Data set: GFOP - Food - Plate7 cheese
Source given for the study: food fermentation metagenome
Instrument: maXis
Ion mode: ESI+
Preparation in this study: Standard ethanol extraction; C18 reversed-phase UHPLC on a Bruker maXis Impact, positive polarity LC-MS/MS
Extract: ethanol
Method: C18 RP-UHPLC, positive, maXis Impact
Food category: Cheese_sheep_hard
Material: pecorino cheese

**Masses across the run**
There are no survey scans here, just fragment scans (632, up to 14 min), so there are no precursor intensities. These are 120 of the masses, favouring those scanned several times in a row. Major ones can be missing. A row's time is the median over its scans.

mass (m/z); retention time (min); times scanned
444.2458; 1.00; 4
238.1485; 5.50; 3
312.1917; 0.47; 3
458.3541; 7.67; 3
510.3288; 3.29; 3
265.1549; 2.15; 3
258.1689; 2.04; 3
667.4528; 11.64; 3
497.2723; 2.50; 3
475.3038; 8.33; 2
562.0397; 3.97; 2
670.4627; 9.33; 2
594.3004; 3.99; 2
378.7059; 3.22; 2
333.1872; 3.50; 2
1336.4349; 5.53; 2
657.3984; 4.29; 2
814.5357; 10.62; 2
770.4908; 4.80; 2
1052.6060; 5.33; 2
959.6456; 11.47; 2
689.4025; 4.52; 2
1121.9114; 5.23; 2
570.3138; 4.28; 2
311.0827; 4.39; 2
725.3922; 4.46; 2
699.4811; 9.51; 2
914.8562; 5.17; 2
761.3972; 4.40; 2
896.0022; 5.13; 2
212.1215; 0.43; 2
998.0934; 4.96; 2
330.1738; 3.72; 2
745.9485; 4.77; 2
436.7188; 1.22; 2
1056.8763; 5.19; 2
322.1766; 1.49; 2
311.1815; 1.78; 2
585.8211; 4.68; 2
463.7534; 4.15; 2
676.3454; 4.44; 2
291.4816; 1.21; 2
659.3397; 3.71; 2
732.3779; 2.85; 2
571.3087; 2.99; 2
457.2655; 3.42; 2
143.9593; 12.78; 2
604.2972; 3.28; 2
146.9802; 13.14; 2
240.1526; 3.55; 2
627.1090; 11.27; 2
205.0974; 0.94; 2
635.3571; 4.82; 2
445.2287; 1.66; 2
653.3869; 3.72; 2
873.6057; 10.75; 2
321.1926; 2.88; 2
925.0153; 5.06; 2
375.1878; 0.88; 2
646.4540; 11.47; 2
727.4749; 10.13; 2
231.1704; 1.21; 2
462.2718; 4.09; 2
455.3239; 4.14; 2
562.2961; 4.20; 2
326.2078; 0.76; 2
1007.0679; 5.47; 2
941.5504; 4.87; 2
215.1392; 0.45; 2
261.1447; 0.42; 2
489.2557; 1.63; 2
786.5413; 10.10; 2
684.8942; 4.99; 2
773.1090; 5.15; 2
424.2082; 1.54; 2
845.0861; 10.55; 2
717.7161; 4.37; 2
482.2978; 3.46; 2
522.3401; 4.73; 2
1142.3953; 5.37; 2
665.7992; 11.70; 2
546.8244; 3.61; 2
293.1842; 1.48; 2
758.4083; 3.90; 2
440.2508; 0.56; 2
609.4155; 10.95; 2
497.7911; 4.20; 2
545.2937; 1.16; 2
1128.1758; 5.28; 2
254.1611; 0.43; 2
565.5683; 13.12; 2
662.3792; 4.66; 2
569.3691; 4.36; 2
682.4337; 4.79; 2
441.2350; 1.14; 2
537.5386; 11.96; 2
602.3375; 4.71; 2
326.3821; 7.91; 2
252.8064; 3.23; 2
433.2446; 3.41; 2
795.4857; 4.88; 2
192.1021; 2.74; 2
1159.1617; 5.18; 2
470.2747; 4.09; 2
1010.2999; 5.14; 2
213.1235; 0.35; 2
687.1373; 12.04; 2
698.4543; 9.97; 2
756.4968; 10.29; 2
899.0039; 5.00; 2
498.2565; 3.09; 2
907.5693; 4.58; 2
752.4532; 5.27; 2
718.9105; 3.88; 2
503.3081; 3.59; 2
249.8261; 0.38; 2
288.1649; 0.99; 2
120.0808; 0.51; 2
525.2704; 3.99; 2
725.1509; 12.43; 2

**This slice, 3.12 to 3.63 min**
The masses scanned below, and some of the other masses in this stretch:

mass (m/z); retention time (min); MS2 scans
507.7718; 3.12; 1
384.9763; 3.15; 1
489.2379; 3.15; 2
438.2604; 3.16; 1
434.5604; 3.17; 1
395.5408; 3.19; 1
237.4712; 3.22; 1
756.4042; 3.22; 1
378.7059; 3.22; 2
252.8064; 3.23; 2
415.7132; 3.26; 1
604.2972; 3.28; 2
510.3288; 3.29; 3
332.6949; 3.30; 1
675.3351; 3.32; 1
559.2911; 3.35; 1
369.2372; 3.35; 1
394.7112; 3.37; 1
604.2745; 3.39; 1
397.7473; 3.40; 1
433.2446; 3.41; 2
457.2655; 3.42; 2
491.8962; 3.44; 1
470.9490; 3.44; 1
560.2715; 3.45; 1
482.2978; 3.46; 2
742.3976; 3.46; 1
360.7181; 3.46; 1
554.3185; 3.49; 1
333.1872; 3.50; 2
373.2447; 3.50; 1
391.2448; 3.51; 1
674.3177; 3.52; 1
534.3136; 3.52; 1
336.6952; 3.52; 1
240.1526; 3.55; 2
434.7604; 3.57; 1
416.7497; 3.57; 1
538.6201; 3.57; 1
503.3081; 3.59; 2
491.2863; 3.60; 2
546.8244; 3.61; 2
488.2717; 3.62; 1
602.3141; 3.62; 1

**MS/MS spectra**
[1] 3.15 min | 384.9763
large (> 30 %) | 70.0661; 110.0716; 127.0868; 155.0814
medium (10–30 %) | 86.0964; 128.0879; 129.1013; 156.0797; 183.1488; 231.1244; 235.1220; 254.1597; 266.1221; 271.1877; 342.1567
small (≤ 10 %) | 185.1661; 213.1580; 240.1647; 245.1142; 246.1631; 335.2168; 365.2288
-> Low-mass fragments fit 156.0797 C11H10N+, 127.0868 C6H11N2O+, 86.0964 C5H12N+. Commonly read as 86.0964 (leucine or isoleucine immonium), though other structures fit. Formula: undetermined. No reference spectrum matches.

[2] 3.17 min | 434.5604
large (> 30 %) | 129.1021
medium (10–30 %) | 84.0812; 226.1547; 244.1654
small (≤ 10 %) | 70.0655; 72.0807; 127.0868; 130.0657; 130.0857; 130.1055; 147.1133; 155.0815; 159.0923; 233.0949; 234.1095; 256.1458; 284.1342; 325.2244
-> Low-mass fragments fit 130.0657 C9H8N+, 84.0812 C5H10N+, 72.0807 C4H10N+, 70.0655 C4H8N+. Commonly read as 84.0812 (lysine or pipecolate immonium), though other structures fit. Formula: undetermined. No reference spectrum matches.

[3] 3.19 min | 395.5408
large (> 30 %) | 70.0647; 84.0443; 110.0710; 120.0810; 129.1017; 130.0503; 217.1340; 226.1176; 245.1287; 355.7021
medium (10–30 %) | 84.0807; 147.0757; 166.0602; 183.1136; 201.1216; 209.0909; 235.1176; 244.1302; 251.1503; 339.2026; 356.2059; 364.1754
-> Low-mass fragments fit 130.0503 C5H8NO3+, 120.0810 C8H10N+, 110.0710 C5H8N3+, 84.0443 C4H6NO+, 70.0647 C4H8N+. Commonly read as 120.0810 (phenylalanine immonium), 110.0710 (histidine immonium), 84.0443 (glutamate or glutamine fragment), though other structures fit. Formula: undetermined. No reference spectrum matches.

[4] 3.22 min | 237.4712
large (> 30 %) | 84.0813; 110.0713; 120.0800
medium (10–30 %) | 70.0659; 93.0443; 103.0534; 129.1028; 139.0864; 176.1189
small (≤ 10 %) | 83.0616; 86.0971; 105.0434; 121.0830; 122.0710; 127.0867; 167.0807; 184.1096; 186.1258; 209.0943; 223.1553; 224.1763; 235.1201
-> Formula: undetermined. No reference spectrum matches.

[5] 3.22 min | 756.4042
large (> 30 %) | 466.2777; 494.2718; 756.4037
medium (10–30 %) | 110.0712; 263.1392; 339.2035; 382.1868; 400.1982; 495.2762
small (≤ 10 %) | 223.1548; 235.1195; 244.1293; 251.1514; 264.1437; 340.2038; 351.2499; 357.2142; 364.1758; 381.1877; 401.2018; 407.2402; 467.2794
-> C36H54N9O9+; most likely C36H53N9O9 as [M+H]+. No structure assigned. Confidence 0.78.
Possible structures for C36H53N9O9 [M+H]+ (probability):
CCC(C)C(NC(=O)C(CCCCN)NC(=O)C(N)CC(=O)O)C(=O)NC(Cc1cnc[nH]1)C(=O)N1CCCC1C(=O)NC(Cc1ccccc1)C(=O)O: 35%
CC(C)CC(NC(=O)C(CCCCN)NC(=O)C(N)CC(=O)O)C(=O)NC(Cc1cnc[nH]1)C(=O)N1CCCC1C(=O)NC(Cc1ccccc1)C(=O)O (in silico): 3%
something else: 62%

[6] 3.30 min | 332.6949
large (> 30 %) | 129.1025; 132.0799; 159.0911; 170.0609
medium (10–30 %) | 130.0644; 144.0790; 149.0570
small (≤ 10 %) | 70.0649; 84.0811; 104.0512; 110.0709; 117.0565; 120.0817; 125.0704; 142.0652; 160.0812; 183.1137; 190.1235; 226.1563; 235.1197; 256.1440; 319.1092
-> Low-mass fragments fit 132.0799 C9H10N+, 130.0644 C9H8N+, 129.1025 C6H13N2O+, 84.0811 C5H10N+, 70.0649 C4H8N+. Commonly read as 130.0644 (indole methylene), though other structures fit. Formula: undetermined. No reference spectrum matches.

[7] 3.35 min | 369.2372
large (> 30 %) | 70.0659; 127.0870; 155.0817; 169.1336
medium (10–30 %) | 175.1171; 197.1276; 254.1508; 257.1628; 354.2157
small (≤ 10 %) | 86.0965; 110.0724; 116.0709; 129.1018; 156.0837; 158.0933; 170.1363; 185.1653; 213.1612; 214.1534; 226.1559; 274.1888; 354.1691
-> Low-mass fragments fit 127.0870 C6H11N2O+, 116.0709 C5H10NO2+, 86.0965 C5H12N+, 70.0659 C4H8N+. Commonly read as 70.0659 (proline immonium), though other structures fit. Candidate ion formulas, none certain: C19H33N2O5+ 0.18. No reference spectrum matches.

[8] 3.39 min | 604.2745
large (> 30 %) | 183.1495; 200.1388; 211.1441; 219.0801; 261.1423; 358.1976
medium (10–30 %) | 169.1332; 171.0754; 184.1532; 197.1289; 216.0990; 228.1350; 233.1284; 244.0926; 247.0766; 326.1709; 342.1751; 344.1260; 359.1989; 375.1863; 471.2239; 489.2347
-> Formula: undetermined. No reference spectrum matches.

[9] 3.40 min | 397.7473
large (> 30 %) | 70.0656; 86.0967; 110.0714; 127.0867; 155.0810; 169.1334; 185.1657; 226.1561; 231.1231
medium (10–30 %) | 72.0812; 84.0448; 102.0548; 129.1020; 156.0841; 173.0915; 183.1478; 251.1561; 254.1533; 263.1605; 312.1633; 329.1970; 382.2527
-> Low-mass fragments fit 173.0915 C7H13N2O3+, 127.0867 C6H11N2O+, 86.0967 C5H12N+, 72.0812 C4H10N+, 70.0656 C4H8N+. Commonly read as 86.0967 (leucine or isoleucine immonium), 70.0656 (proline immonium), though other structures fit. Formula: undetermined. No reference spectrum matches.

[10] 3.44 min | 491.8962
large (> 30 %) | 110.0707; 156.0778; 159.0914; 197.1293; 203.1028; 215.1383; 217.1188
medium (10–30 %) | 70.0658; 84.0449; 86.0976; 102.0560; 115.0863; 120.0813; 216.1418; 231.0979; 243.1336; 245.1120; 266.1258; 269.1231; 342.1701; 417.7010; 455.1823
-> Low-mass fragments fit 159.0914 C10H11N2+, 120.0813 C8H10N+, 115.0863 C5H11N2O+, 110.0707 C5H8N3+, 70.0658 C4H8N+. Commonly read as 159.0914 (tryptophan immonium), 120.0813 (phenylalanine immonium), 110.0707 (histidine immonium), though other structures fit. Formula: undetermined. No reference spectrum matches.

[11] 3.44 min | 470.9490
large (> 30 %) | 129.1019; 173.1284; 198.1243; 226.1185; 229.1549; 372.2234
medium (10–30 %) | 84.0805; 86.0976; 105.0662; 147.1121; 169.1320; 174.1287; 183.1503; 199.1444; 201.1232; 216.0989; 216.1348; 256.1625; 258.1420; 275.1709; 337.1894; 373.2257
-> Low-mass fragments fit 147.1121 C6H15N2O2+, 84.0805 C5H10N+. Commonly read as 84.0805 (lysine or pipecolate immonium), though other structures fit. Formula: undetermined. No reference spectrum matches.

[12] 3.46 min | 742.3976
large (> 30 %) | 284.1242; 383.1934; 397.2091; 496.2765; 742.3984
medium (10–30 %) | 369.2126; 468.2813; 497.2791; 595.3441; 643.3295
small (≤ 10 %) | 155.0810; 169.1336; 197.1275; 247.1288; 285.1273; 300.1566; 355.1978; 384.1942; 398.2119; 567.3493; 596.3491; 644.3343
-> Tentatively CCC(C)C(NC(=O)C(CCC(=O)O)NC(=O)CNC(=O)C1CCCN1C(=O)C(N)C(C)C)C(=O)NC(C(=O)NC(CCC(=O)O)C(=O)O)C(C)C or a related isomer (C33H55N7O12, [M+H]+). Confidence 0.62.

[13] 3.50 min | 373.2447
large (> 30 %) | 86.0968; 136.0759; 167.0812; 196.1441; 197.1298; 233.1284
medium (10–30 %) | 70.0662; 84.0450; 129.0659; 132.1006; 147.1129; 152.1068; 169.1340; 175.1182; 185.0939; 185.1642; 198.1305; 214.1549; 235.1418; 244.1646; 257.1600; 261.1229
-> Tentative composition C17H33N4O5+. Confidence 0.61.
Possible structures for C17H32N4O5 [M+H]+ (probability):
Gln-Ile-Leu, CCC(C)C(NC(=O)C(N)CCC(N)=O)C(=O)NC(CC(C)C)C(=O)O: 14%
Gln-Ile-Ile, CCC(C)C(NC(=O)C(NC(=O)C(N)CCC(N)=O)C(C)CC)C(=O)O: 10%
Leu-Gln-Leu, CC(C)CC(N)C(=O)NC(CCC(N)=O)C(=O)NC(CC(C)C)C(=O)O: 6%
Ile-Gln-Ile, CCC(C)C(N)C(=O)NC(CCC(N)=O)C(=O)NC(C(=O)O)C(C)CC: 4%
something else: 66%

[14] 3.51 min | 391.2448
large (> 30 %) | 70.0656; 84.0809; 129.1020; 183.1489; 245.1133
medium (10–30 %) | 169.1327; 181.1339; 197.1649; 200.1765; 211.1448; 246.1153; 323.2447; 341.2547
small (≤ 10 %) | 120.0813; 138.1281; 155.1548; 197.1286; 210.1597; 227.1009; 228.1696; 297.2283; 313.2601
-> Low-mass fragments fit 155.1548 C9H19N2+, 138.1281 C9H16N+, 120.0813 C8H10N+, 84.0809 C5H10N+, 70.0656 C4H8N+. Commonly read as 84.0809 (lysine or pipecolate immonium), 70.0656 (proline immonium), though other structures fit. Formula: undetermined. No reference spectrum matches.

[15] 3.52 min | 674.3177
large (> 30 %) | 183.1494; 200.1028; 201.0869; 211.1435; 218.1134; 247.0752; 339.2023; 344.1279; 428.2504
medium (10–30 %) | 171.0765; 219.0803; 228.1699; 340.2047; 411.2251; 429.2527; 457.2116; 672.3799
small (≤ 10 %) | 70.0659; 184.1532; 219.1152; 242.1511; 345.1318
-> C28H48N7O10S+; most likely C28H47N7O10S as [M+H]+. No structure assigned. This scan alone may not settle the call. Confidence 0.90.

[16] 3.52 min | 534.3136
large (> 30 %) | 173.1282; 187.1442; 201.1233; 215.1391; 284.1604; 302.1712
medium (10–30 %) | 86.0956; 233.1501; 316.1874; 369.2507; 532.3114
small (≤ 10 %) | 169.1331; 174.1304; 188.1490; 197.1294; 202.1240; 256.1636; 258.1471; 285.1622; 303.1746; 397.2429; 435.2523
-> Tentative composition C23H44N5O9+. Confidence 0.70.

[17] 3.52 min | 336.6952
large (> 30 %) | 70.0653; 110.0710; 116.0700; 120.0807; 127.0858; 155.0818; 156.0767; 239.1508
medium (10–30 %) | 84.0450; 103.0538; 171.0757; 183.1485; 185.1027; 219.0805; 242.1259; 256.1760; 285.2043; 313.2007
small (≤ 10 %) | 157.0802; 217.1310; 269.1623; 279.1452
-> Low-mass fragments fit 120.0807 C8H10N+, 116.0700 C5H10NO2+, 110.0710 C5H8N3+, 103.0538 C8H7+, 70.0653 C4H8N+. Commonly read as 120.0807 (phenylalanine immonium), 110.0710 (histidine immonium), 70.0653 (proline immonium), though other structures fit. Formula: undetermined. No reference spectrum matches.

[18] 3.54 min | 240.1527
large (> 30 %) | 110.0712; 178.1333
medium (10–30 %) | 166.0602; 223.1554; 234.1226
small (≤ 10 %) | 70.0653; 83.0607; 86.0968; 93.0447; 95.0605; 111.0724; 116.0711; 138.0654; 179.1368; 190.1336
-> Low-mass fragments fit 95.0605 C5H7N2+, 86.0968 C5H12N+. Candidate ion formulas, none certain: C12H22N3S+ 0.34. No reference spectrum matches.

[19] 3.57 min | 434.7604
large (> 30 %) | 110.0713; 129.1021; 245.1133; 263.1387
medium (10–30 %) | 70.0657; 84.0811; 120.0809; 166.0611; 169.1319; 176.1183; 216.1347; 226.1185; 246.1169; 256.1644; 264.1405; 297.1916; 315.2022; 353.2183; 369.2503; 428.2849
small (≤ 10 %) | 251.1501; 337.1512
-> Low-mass fragments fit 120.0809 C8H10N+, 84.0811 C5H10N+, 70.0657 C4H8N+. Commonly read as 84.0811 (lysine or pipecolate immonium), 70.0657 (proline immonium), though other structures fit. Formula: undetermined. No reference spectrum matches.

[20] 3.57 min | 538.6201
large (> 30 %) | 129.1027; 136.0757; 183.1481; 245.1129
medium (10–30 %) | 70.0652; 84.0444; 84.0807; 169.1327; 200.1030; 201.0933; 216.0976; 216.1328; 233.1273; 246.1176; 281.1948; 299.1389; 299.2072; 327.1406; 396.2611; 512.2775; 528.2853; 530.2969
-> Low-mass fragments fit 129.1027 C6H13N2O+, 84.0807 C5H10N+, 84.0444 C4H6NO+, 70.0652 C4H8N+. Commonly read as 84.0807 (lysine or pipecolate immonium), though other structures fit. Formula: undetermined. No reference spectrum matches.

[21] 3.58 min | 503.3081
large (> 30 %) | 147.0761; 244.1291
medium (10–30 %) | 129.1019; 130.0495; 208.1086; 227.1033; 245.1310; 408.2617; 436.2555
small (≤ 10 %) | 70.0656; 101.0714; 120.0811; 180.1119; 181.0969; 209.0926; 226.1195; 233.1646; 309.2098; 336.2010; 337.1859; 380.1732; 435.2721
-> Low-mass fragments fit 147.0761 C5H11N2O3+, 130.0495 C5H8NO3+, 120.0811 C8H10N+, 101.0714 C4H9N2O+, 70.0656 C4H8N+. Formula: undetermined. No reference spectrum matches.

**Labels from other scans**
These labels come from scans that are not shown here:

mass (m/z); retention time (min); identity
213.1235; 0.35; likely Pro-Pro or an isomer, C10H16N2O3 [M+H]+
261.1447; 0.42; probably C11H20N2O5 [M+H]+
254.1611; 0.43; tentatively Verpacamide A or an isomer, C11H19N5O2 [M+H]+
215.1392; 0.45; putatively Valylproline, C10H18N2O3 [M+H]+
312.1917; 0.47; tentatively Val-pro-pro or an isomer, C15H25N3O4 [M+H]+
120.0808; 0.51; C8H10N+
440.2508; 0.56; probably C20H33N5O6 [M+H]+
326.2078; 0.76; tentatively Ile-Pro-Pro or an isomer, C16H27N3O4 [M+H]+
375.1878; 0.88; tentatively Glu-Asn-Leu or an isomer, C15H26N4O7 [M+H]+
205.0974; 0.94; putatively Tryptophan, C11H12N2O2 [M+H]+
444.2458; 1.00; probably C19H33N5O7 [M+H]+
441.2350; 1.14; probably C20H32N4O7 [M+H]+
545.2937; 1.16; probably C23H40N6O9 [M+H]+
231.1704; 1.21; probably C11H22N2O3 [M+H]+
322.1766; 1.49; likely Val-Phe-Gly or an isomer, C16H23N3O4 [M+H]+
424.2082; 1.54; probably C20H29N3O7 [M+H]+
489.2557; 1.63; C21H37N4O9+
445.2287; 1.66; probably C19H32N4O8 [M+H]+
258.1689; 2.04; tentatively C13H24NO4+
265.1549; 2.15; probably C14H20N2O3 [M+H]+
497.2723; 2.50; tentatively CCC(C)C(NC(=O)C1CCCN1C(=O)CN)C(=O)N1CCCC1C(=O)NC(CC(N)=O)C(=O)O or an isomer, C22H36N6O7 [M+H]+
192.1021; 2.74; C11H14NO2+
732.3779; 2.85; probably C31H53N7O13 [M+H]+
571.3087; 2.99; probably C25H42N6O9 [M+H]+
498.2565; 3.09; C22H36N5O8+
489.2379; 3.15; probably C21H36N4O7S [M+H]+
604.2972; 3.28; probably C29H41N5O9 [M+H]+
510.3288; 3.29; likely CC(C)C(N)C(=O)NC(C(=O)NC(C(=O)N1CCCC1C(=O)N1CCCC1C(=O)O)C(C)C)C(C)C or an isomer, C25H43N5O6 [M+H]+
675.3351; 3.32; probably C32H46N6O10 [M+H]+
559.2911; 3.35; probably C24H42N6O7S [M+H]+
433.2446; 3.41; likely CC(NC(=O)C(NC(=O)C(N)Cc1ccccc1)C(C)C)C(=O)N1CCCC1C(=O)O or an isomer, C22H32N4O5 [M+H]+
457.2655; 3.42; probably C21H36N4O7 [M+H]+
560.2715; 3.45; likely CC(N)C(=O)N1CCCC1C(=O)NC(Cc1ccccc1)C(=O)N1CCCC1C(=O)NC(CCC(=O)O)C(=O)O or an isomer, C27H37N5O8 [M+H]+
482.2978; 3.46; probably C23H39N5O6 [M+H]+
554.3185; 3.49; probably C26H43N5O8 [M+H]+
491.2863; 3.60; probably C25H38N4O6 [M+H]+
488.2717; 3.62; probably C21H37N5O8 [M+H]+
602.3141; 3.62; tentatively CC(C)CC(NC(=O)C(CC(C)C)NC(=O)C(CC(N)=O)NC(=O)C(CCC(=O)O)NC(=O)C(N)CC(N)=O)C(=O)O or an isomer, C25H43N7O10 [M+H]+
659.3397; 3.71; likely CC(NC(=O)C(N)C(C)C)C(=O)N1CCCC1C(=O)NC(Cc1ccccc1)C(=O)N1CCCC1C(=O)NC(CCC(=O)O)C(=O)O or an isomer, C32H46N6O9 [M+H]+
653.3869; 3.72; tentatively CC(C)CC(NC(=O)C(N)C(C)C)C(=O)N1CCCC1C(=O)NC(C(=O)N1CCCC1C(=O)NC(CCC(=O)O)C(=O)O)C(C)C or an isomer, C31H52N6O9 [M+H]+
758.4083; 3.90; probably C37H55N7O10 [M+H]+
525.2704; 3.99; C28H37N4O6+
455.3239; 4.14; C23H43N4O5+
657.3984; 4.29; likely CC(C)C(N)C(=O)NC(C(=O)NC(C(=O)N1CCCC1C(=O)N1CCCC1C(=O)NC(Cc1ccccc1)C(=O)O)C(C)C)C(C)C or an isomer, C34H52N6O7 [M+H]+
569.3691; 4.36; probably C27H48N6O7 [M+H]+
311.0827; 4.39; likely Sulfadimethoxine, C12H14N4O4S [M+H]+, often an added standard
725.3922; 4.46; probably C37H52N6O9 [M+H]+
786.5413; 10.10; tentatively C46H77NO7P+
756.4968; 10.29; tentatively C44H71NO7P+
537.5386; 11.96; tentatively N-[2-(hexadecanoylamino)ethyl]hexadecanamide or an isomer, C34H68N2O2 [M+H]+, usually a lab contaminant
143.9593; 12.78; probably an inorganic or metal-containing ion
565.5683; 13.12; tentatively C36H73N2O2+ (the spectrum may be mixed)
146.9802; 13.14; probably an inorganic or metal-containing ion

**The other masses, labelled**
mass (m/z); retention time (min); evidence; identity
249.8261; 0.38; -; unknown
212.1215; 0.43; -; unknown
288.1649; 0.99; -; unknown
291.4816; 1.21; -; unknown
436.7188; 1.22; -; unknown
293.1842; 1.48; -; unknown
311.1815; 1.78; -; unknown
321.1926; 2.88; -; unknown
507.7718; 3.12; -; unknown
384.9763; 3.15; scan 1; unknown
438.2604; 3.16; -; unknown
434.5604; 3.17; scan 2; unknown
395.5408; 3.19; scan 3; unknown
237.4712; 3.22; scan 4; unknown
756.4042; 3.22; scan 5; probably C36H53N9O9 [M+H]+
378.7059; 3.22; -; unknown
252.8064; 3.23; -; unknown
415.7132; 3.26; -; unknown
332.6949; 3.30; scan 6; unknown
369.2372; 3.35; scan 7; unknown
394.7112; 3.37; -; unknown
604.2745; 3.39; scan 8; unknown
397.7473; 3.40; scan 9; unknown
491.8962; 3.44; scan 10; unknown
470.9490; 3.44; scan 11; unknown
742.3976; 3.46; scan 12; tentatively CCC(C)C(NC(=O)C(CCC(=O)O)NC(=O)CNC(=O)C1CCCN1C(=O)C(N)C(C)C)C(=O)NC(C(=O)NC(CCC(=O)O)C(=O)O)C(C)C or an isomer, C33H55N7O12 [M+H]+
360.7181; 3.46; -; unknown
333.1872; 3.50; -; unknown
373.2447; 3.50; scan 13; tentatively C17H33N4O5+
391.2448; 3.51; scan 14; unknown
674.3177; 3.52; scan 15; probably C28H47N7O10S [M+H]+
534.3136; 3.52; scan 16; tentatively C23H44N5O9+
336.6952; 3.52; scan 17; unknown
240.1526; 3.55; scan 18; unknown
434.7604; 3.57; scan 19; unknown
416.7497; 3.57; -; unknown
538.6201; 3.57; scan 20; unknown
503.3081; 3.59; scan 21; unknown
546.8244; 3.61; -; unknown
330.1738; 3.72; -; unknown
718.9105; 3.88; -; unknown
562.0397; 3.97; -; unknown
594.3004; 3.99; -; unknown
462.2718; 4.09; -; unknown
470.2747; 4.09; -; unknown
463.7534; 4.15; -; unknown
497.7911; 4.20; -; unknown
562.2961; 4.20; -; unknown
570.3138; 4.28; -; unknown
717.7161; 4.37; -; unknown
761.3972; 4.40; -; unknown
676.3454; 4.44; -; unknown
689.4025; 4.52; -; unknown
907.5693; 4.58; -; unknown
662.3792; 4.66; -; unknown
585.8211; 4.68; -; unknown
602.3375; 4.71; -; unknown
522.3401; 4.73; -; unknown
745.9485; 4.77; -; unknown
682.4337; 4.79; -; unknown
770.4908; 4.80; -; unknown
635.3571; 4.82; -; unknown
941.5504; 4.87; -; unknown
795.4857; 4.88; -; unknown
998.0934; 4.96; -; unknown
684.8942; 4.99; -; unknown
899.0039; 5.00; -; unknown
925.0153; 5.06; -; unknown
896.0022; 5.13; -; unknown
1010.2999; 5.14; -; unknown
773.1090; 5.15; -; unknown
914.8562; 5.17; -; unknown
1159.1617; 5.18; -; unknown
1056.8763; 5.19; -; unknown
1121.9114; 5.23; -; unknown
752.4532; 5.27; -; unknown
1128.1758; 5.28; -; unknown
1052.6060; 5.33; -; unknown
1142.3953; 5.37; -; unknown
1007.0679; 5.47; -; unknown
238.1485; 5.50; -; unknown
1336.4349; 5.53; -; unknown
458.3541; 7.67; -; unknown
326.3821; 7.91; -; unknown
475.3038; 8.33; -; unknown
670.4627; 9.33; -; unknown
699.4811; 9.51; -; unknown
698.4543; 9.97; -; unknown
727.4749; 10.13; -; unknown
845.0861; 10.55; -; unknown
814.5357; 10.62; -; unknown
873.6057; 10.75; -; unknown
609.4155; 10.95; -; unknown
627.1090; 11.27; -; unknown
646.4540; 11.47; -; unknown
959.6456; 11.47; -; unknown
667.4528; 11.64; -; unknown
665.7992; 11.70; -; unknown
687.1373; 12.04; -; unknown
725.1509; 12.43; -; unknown